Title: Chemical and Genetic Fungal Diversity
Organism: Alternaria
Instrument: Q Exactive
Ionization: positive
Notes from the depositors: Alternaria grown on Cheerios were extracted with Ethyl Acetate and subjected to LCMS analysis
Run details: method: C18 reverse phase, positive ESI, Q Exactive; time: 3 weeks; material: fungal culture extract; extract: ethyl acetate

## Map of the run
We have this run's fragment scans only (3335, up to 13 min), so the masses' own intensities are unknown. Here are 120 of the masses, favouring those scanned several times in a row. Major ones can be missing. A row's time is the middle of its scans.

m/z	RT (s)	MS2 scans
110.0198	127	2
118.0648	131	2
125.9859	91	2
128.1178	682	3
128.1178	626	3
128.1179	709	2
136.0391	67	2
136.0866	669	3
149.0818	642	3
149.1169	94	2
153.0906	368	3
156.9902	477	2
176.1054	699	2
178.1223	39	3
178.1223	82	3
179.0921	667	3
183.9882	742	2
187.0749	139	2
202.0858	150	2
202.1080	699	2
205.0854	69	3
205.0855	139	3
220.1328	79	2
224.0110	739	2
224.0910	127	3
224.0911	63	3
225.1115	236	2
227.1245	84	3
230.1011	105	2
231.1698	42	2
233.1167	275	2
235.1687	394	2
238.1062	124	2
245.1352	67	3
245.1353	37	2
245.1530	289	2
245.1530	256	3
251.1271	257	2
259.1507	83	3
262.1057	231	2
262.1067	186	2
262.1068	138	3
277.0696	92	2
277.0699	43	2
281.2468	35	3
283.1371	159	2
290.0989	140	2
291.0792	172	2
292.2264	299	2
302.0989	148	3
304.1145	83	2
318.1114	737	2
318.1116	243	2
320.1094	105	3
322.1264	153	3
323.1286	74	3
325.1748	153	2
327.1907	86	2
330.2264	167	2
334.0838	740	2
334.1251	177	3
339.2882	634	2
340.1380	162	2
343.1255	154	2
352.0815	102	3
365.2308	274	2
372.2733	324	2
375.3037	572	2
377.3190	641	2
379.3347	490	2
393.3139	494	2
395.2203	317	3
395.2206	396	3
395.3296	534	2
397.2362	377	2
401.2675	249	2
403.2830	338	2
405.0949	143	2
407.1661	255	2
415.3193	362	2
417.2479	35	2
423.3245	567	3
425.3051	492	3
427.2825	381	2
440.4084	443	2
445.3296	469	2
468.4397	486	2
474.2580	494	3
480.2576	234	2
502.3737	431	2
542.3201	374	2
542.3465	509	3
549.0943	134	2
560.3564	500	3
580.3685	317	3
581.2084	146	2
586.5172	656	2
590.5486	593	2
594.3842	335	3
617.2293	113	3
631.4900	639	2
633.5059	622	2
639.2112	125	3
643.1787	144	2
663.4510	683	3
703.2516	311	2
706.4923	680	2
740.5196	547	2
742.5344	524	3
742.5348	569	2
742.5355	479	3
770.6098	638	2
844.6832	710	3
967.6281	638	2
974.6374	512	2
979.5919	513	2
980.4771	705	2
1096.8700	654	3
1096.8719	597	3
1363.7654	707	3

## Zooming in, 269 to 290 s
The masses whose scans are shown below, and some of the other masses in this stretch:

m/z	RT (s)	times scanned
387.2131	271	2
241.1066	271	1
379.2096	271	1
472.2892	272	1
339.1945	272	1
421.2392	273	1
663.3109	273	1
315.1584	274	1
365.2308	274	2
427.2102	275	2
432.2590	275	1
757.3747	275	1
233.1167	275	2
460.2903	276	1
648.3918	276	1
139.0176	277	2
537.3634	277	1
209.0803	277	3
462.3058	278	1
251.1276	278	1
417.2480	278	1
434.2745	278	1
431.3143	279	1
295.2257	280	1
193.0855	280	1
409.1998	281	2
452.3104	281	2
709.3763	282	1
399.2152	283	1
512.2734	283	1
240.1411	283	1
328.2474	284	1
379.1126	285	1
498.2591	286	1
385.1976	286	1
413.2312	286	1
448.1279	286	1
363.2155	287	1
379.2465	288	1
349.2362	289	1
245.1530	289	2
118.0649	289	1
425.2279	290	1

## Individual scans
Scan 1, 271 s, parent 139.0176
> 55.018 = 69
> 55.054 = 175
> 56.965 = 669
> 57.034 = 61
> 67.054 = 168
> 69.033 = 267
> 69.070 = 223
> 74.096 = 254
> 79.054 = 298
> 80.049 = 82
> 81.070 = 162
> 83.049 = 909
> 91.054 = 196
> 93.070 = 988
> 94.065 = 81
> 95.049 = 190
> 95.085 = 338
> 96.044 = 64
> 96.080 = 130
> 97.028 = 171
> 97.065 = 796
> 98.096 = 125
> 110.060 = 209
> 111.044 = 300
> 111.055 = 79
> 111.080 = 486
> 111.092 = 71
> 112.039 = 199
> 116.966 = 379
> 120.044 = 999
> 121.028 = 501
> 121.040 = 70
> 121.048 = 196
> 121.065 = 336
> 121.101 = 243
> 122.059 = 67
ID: Reads as calcium adduct ion (CaC4H7N2O+). This scan alone may not settle the call.

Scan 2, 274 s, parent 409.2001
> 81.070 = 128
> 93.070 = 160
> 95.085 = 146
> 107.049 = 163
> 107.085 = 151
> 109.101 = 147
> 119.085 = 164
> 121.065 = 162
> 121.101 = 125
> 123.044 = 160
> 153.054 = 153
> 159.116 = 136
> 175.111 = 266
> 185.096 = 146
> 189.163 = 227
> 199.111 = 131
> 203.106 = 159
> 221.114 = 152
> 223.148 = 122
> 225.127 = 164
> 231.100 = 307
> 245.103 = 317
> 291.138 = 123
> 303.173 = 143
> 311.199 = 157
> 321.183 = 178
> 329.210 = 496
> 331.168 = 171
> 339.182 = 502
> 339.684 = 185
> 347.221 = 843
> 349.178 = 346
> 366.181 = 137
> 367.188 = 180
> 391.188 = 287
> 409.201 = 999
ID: Tentative composition C25H29O5+.
Peaks:
  409.201: C25H29O5+ precursor
  391.188: C25H27O4+
  367.188: C23H27O4+
  366.181: C23H26O4+•
  349.178: C23H25O3+
  331.168: C23H23O2+
  321.183: C22H25O2+
  311.199: C21H27O2+
  303.173: C22H23O+
  231.100: C14H15O3+
  225.127: C16H17O+
  223.148: C17H19+
  203.106: C13H15O2+
  199.111: C14H15O+
  189.163: C14H21+
  185.096: C13H13O+
  175.111: C12H15O+
  159.116: C12H15+
  153.054: C8H9O3+
  123.044: C7H7O2+
  121.101: C9H13+
  121.065: C8H9O+
  119.085: C9H11+
  109.101: C8H13+
  107.085: C8H11+
  107.049: C7H7O+
  95.085: C7H11+
  93.070: C7H9+
  81.070: C6H9+

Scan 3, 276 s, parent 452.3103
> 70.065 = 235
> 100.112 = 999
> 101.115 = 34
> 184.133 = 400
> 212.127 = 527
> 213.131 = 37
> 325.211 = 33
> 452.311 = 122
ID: Ion C24H42N3O5+, likely [M+H]+ of C24H41N3O5; structure open. Likely class: Peptidomimetics.
Peaks:
  452.311: C24H42N3O5+ precursor
  212.127: C11H18NO3+
  184.133: C10H18NO2+
  100.112: C6H14N+
  70.065: C4H8N+

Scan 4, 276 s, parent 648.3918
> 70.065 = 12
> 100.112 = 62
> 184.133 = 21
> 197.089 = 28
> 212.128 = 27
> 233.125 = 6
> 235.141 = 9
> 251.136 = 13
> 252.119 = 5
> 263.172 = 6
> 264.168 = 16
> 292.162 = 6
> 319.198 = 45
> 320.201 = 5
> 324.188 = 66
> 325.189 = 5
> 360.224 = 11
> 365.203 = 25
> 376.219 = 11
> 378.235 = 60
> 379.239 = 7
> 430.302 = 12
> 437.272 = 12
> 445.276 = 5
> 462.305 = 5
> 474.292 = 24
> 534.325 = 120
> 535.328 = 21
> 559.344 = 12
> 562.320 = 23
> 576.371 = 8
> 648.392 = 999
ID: Ion C31H55N5NaO8+, likely [M+Na]+ of C31H55N5O8; structure open. Likely class: Peptidomimetics.
Peaks:
  648.392: C31H55N5NaO8+ precursor
  576.371: C28H51N5NaO6+
  559.344: C28H48N4NaO6+
  534.325: C25H45N5NaO6+
  437.272: C20H38N4NaO5+
  376.219: C18H31N3NaO4+
  324.188: C14H27N3NaO4+
  319.198: C16H28N2NaO3+
  292.162: C13H23N3NaO3+
  264.168: C12H23N3NaO2+
  263.172: C13H24N2NaO2+
  252.119: C8H18N3O6+
  251.136: C11H20N2NaO3+
  235.141: C11H20N2NaO2+
  233.125: C11H18N2NaO2+
  212.128: C11H18NO3+
  197.089: C7H14N2NaO3+
  184.133: C10H18NO2+
  100.112: C6H14N+
  70.065: C4H8N+

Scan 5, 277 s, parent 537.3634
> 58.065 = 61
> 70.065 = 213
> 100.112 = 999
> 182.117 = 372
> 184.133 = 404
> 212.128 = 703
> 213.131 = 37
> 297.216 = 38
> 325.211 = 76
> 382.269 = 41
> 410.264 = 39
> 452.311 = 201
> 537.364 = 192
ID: Ion C28H49N4O6+, likely [M+H]+ of C28H48N4O6; structure open. Likely class: Peptidomimetics.
Peaks:
  537.364: C28H49N4O6+ precursor
  452.311: C24H42N3O5+
  382.269: C20H36N3O4+
  325.211: C17H29N2O4+
  212.128: C11H18NO3+
  184.133: C10H18NO2+
  182.117: C10H16NO2+
  100.112: C6H14N+
  70.065: C4H8N+
  58.065: C3H8N+

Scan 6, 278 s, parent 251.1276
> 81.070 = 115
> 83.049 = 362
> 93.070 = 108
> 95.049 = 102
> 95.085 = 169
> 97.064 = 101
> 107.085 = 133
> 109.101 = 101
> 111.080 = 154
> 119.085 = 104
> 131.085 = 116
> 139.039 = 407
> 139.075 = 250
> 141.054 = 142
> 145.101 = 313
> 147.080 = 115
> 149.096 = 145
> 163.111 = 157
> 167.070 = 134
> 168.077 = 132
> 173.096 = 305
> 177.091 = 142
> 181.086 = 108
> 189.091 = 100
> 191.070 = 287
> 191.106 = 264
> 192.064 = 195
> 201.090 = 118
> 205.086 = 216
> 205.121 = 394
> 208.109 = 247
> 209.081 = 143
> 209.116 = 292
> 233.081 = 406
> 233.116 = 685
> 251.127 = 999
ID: Ion C14H19O4+, likely [M+H]+ of C14H18O4; structure open.
Peaks:
  251.127: C14H19O4+ precursor
  233.116: C14H17O3+
  209.116: C12H17O3+
  209.081: C11H13O4+
  208.109: C12H16O3+•
  205.086: C12H13O3+
  201.090: C13H13O2+
  191.106: C12H15O2+
  191.070: C11H11O3+
  189.091: C12H13O2+
  181.086: C10H13O3+
  177.091: C11H13O2+
  173.096: C12H13O+
  168.077: C9H12O3+•
  167.070: C9H11O3+
  163.111: C11H15O+
  149.096: C10H13O+
  147.080: C10H11O+
  145.101: C11H13+
  141.054: C7H9O3+
  139.075: C8H11O2+
  139.039: C7H7O3+
  131.085: C10H11+
  119.085: C9H11+
  111.080: C7H11O+
  109.101: C8H13+
  107.085: C8H11+
  97.064: C6H9O+
  95.085: C7H11+
  95.049: C6H7O+
  93.070: C7H9+
  83.049: C5H7O+
  81.070: C6H9+

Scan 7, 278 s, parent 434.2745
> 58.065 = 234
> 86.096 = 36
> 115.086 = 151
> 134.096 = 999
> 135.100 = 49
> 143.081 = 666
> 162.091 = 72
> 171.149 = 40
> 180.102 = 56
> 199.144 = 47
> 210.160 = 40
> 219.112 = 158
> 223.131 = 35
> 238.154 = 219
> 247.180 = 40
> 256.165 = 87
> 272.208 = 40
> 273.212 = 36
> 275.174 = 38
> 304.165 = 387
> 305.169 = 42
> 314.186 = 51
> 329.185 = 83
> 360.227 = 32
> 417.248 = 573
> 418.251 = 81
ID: Ion C22H36N5O4+, likely [M+NH4]+ of C22H32N4O4; structure open. Likely class: Carboxylic acids and derivatives.
Peaks:
  417.248: C22H33N4O4+
  329.185: C19H25N2O3+
  314.186: C18H24N3O2+
  304.165: C16H22N3O3+
  256.165: C12H22N3O3+
  247.180: C15H23N2O+
  238.154: C12H20N3O2+
  219.112: C12H15N2O2+
  210.160: C11H20N3O+
  199.144: C10H19N2O2+
  180.102: C10H14NO2+
  171.149: C9H19N2O+
  162.091: C10H12NO+
  143.081: C6H11N2O2+
  134.096: C9H12N+
  115.086: C5H11N2O+
  58.065: C3H8N+

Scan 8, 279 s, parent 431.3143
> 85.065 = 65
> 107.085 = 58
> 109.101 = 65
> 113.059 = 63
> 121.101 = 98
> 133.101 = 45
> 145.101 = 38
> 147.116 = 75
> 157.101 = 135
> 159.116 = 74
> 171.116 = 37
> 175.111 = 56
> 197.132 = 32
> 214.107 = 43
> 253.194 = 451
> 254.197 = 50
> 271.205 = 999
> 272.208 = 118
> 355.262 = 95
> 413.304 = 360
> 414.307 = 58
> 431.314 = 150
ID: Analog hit: diosgenin | CC1CCC2(OC1)OC1CC3C4CC=C5CC(O)CCC5(C)C4CCC3(C)C1C2C | [M+H]+ | delta +15.9949 | +O. Ion C27H43O4+, neutral C27H42O4. The scaffold is a hypothesis.
Peaks:
  431.314: C27H43O4+ precursor
  271.205: C19H27O+
  253.194: C19H25+
  197.132: C15H17+
  175.111: C12H15O+
  171.116: C13H15+
  159.116: C12H15+
  157.101: C12H13+
  147.116: C11H15+
  145.101: C11H13+
  133.101: C10H13+
  121.101: C9H13+
  109.101: C8H13+
  107.085: C8H11+

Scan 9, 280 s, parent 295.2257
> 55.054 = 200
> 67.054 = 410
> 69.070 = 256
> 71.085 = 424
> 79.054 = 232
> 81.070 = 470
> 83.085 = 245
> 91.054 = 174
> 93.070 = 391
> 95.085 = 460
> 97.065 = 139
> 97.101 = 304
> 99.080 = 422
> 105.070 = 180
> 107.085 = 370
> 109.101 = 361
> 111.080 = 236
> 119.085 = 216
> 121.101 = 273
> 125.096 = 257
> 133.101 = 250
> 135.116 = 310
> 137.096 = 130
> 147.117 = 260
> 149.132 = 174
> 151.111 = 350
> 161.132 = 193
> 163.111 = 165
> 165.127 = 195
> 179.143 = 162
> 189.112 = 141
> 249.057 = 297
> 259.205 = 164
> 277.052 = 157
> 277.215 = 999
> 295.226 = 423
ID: The ion is C18H31O3+.
Peaks:
  295.226: C18H31O3+ precursor
  277.215: C18H29O2+
  259.205: C18H27O+
  179.143: C12H19O+
  165.127: C11H17O+
  163.111: C11H15O+
  161.132: C12H17+
  151.111: C10H15O+
  149.132: C11H17+
  147.117: C11H15+
  137.096: C9H13O+
  135.116: C10H15+
  133.101: C10H13+
  125.096: C8H13O+
  121.101: C9H13+
  119.085: C9H11+
  111.080: C7H11O+
  109.101: C8H13+
  107.085: C8H11+
  105.070: C8H9+
  99.080: C6H11O+
  97.101: C7H13+
  97.065: C6H9O+
  95.085: C7H11+
  93.070: C7H9+
  91.054: C7H7+
  83.085: C6H11+
  81.070: C6H9+
  79.054: C6H7+
  71.085: C5H11+
  69.070: C5H9+
  67.054: C5H7+
  55.054: C4H7+

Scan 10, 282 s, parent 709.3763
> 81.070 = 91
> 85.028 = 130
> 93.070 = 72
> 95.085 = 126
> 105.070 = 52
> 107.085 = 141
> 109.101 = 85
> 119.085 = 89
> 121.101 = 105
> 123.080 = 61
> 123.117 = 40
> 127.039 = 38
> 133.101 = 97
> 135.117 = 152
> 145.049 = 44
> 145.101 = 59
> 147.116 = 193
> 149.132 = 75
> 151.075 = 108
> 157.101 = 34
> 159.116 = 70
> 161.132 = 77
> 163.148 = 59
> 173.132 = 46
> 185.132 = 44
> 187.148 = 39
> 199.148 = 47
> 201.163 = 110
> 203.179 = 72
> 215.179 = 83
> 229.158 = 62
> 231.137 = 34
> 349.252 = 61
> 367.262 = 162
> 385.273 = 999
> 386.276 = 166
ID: Losses from the precursor: C12H20O10 to 385.273. Candidate ion formulas, none certain: C37H57O13+, score 0.62. If right, neutral C37H56O13, [M+H]+. If C37H57O13+: fragment formulas: 385.273 C25H37O3+, 367.262 C25H35O2+, 349.252 C25H33O+, 229.158 C16H21O+, 215.179 C16H23+, 203.179 C15H23+, 201.163 C15H21+, 199.148 C15H19+, 185.132 C14H17+, 173.132 C13H17+, 163.148 C12H19+, 161.132 C12H17+, 159.116 C12H15+, 151.075 C9H11O2+, 149.132 C11H17+, 147.116 C11H15+, 145.101 C11H13+, 145.049 C6H9O4+, 135.117 C10H15+, 133.101 C10H13+, 123.117 C9H15+, 123.080 C8H11O+, 121.101 C9H13+, 119.085 C9H11+, 109.101 C8H13+, 107.085 C8H11+, 105.070 C8H9+, 95.085 C7H11+, 93.070 C7H9+, 85.028 C4H5O2+, 81.070 C6H9+.

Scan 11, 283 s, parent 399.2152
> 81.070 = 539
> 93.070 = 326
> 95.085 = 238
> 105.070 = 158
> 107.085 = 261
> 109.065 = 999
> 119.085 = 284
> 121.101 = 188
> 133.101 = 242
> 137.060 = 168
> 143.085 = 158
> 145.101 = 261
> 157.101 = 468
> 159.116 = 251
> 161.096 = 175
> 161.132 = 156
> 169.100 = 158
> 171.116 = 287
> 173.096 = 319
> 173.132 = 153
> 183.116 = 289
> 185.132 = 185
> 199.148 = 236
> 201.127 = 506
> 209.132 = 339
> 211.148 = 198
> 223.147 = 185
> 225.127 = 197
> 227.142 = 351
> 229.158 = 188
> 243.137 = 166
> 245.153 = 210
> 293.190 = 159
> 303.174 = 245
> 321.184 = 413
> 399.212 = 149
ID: The ion is C24H31O5+.
Peaks:
  399.212: C24H31O5+ precursor
  321.184: C22H25O2+
  303.174: C22H23O+
  293.190: C21H25O+
  245.153: C16H21O2+
  243.137: C16H19O2+
  229.158: C16H21O+
  227.142: C16H19O+
  225.127: C16H17O+
  223.147: C17H19+
  211.148: C16H19+
  209.132: C16H17+
  201.127: C14H17O+
  199.148: C15H19+
  185.132: C14H17+
  183.116: C14H15+
  173.132: C13H17+
  173.096: C12H13O+
  171.116: C13H15+
  169.100: C13H13+
  161.132: C12H17+
  161.096: C11H13O+
  159.116: C12H15+
  157.101: C12H13+
  145.101: C11H13+
  143.085: C11H11+
  137.060: C8H9O2+
  133.101: C10H13+
  121.101: C9H13+
  119.085: C9H11+
  109.065: C7H9O+
  107.085: C8H11+
  105.070: C8H9+
  95.085: C7H11+
  93.070: C7H9+
  81.070: C6H9+

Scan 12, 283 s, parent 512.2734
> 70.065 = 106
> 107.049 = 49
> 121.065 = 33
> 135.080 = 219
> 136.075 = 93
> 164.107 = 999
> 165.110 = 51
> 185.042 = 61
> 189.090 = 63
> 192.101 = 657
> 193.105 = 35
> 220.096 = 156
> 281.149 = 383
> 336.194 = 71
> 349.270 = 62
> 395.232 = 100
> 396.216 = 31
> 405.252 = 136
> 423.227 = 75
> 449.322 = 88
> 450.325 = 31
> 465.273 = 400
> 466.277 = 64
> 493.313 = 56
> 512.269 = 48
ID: Ion C28H38N3O6+, likely [M+H]+ of C28H37N3O6; structure open. Likely class: Carboxylic acids and derivatives.
Peaks:
  512.269: C28H38N3O6+ precursor
  423.227: C25H31N2O4+
  405.252: C26H33N2O2+
  395.232: C24H31N2O3+
  336.194: C22H26NO2+
  281.149: C14H21N2O4+
  220.096: C12H14NO3+
  192.101: C11H14NO2+
  189.090: C12H13O2+
  164.107: C10H14NO+
  136.075: C8H10NO+
  135.080: C9H11O+
  107.049: C7H7O+
  70.065: C4H8N+

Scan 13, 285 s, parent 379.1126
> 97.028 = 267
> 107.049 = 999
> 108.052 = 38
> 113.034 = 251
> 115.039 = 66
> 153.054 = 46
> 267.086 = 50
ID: Ion C17H19N2O8+, likely [M+H]+ of C17H18N2O8; structure open. Likely class: Pyrimidine nucleosides.
Peaks:
  267.086: C13H15O6+
  153.054: C8H9O3+
  113.034: C4H5N2O2+
  107.049: C7H7O+
  97.028: C5H5O2+

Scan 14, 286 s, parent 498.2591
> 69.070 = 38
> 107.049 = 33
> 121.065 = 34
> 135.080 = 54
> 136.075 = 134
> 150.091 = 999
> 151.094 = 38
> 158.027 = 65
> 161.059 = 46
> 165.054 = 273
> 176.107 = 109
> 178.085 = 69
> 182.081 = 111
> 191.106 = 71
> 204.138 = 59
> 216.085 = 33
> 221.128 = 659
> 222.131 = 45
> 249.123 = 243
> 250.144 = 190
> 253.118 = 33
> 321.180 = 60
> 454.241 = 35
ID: Ion C27H36N3O6+, likely [M+H]+ of C27H35N3O6; structure open. Likely class: Polypeptides.
Peaks:
  321.180: C17H25N2O4+
  250.144: C14H20NO3+
  249.123: C13H17N2O3+
  221.128: C12H17N2O2+
  204.138: C13H18NO+
  191.106: C12H15O2+
  182.081: C9H12NO3+
  178.085: C10H12NO2+
  176.107: C11H14NO+
  165.054: C9H9O3+
  161.059: C10H9O2+
  150.091: C9H12NO+
  136.075: C8H10NO+
  135.080: C9H11O+
Possible structures for C27H35N3O6 [M+H]+ (probability):
  COc1ccc(CC(N)C(=O)NC(C)C(=O)NC(Cc2ccc(OCC=C(C)C)cc2)C(=O)O)cc1 (in silico) 11%
  something else 89%

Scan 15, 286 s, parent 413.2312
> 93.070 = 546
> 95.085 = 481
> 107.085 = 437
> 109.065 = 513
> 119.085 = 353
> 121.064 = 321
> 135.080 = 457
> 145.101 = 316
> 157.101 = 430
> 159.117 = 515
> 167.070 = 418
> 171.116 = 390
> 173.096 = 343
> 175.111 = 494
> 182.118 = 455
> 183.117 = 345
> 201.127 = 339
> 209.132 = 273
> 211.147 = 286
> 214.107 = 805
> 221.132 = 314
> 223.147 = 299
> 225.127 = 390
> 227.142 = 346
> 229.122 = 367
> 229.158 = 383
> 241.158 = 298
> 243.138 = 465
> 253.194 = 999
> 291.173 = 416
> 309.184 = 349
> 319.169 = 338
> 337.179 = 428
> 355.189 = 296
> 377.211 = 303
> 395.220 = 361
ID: The ion is C25H33O5+.
Peaks:
  395.220: C25H31O4+
  377.211: C25H29O3+
  355.189: C22H27O4+
  337.179: C22H25O3+
  319.169: C22H23O2+
  309.184: C21H25O2+
  291.173: C21H23O+
  253.194: C19H25+
  243.138: C16H19O2+
  241.158: C17H21O+
  229.158: C16H21O+
  229.122: C15H17O2+
  227.142: C16H19O+
  225.127: C16H17O+
  223.147: C17H19+
  221.132: C17H17+
  211.147: C16H19+
  209.132: C16H17+
  201.127: C14H17O+
  183.117: C14H15+
  175.111: C12H15O+
  173.096: C12H13O+
  171.116: C13H15+
  167.070: C9H11O3+
  159.117: C12H15+
  157.101: C12H13+
  145.101: C11H13+
  135.080: C9H11O+
  121.064: C8H9O+
  119.085: C9H11+
  109.065: C7H9O+
  107.085: C8H11+
  95.085: C7H11+
  93.070: C7H9+

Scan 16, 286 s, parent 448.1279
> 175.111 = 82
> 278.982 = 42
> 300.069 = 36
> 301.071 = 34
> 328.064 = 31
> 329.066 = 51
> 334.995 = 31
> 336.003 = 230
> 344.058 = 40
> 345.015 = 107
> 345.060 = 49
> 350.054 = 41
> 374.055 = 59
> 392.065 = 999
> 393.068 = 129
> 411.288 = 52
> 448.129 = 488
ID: Likely metal adduct ion.

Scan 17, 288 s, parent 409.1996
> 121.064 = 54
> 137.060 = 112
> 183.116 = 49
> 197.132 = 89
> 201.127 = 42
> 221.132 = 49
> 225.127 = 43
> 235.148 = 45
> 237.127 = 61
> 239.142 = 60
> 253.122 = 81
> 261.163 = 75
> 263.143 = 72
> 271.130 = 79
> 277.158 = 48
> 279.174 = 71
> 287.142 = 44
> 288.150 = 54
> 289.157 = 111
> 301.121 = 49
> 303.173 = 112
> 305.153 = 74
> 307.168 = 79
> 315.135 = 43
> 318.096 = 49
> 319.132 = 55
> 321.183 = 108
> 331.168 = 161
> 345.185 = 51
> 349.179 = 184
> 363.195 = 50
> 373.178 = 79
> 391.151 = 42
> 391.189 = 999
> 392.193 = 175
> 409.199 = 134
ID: The ion is C25H29O5+.
Peaks:
  409.199: C25H29O5+ precursor
  391.189: C25H27O4+
  373.178: C25H25O3+
  363.195: C24H27O3+
  349.179: C23H25O3+
  345.185: C24H25O2+
  331.168: C23H23O2+
  321.183: C22H25O2+
  319.132: C21H19O3+
  307.168: C21H23O2+
  305.153: C21H21O2+
  303.173: C22H23O+
  289.157: C21H21O+
  287.142: C21H19O+
  279.174: C20H23O+
  277.158: C20H21O+
  263.143: C19H19O+
  261.163: C20H21+
  253.122: C17H17O2+
  239.142: C17H19O+
  237.127: C17H17O+
  235.148: C18H19+
  225.127: C16H17O+
  221.132: C17H17+
  201.127: C14H17O+
  197.132: C15H17+
  183.116: C14H15+
  137.060: C8H9O2+
  121.064: C8H9O+

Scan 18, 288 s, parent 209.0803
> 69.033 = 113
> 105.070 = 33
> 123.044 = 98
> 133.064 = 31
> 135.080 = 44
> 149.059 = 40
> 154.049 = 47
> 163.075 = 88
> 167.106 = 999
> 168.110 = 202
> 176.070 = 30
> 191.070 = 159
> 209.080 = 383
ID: The ion is C11H13O4+. Much of the strong signal is not assigned to this ion.

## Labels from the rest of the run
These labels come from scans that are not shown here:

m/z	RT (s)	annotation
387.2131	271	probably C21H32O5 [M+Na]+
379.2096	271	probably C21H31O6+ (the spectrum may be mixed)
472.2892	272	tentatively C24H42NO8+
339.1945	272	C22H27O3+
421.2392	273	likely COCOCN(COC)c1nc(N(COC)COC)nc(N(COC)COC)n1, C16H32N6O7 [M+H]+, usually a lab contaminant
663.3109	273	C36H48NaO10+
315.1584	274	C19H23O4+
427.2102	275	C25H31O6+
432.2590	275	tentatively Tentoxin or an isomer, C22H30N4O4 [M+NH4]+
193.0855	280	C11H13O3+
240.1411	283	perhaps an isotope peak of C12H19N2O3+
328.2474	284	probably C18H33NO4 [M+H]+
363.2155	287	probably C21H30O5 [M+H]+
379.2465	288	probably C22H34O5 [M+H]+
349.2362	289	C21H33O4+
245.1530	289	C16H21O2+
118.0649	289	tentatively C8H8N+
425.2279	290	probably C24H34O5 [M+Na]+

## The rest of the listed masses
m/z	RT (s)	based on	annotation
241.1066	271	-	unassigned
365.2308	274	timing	probably [M+H]+ of the molecule that gives 387.2131 (C21H32O5)
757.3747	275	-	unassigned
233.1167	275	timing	probably [M+H-H2O]+ of the molecule that gives 251.1276 (C14H18O4)
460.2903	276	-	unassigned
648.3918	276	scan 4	probably C31H55N5O8 [M+Na]+
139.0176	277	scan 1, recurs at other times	probably a calcium adduct ion (perhaps background, or a peak's tail)
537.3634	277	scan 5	probably C28H48N4O6 [M+H]+
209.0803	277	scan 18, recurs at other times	probably C11H13O4+ (the spectrum may be mixed) (perhaps background, or a peak's tail)
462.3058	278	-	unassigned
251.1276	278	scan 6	probably C14H18O4 [M+H]+
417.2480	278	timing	probably [M+H]+ of the molecule that gives 434.2745 (C22H32N4O4)
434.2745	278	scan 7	probably C22H32N4O4 [M+NH4]+
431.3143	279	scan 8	probably C27H42O4 [M+H]+
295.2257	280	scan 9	C18H31O3+
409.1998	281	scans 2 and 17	tentatively C25H29O5+
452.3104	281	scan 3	probably C24H41N3O5 [M+H]+
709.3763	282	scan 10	unassigned
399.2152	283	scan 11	C24H31O5+
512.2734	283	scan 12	probably C28H37N3O6 [M+H]+
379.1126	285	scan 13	probably C17H18N2O8 [M+H]+
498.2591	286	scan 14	probably C27H35N3O6 [M+H]+
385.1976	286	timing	probably [M+Na]+ of the molecule that gives 363.2155 (C21H30O5)
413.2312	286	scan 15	C25H33O5+
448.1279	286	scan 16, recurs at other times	probably a metal adduct ion (perhaps background, or a peak's tail)

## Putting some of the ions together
- At 271 s, 2 masses probably come from one molecule, C21H32O5: 387.2131 [M+Na]+ and 365.2308 [M+H]+.
- At 278 s, 2 masses probably come from one molecule, C14H18O4: 251.1276 [M+H]+ and 233.1167 [M+H-H2O]+.
- At 278 s, 2 masses probably come from one molecule, C22H32N4O4: 434.2745 [M+NH4]+ and 417.2480 [M+H]+.
- At 287 s, 2 masses probably come from one molecule, C21H30O5: 363.2155 [M+H]+ and 385.1976 [M+Na]+.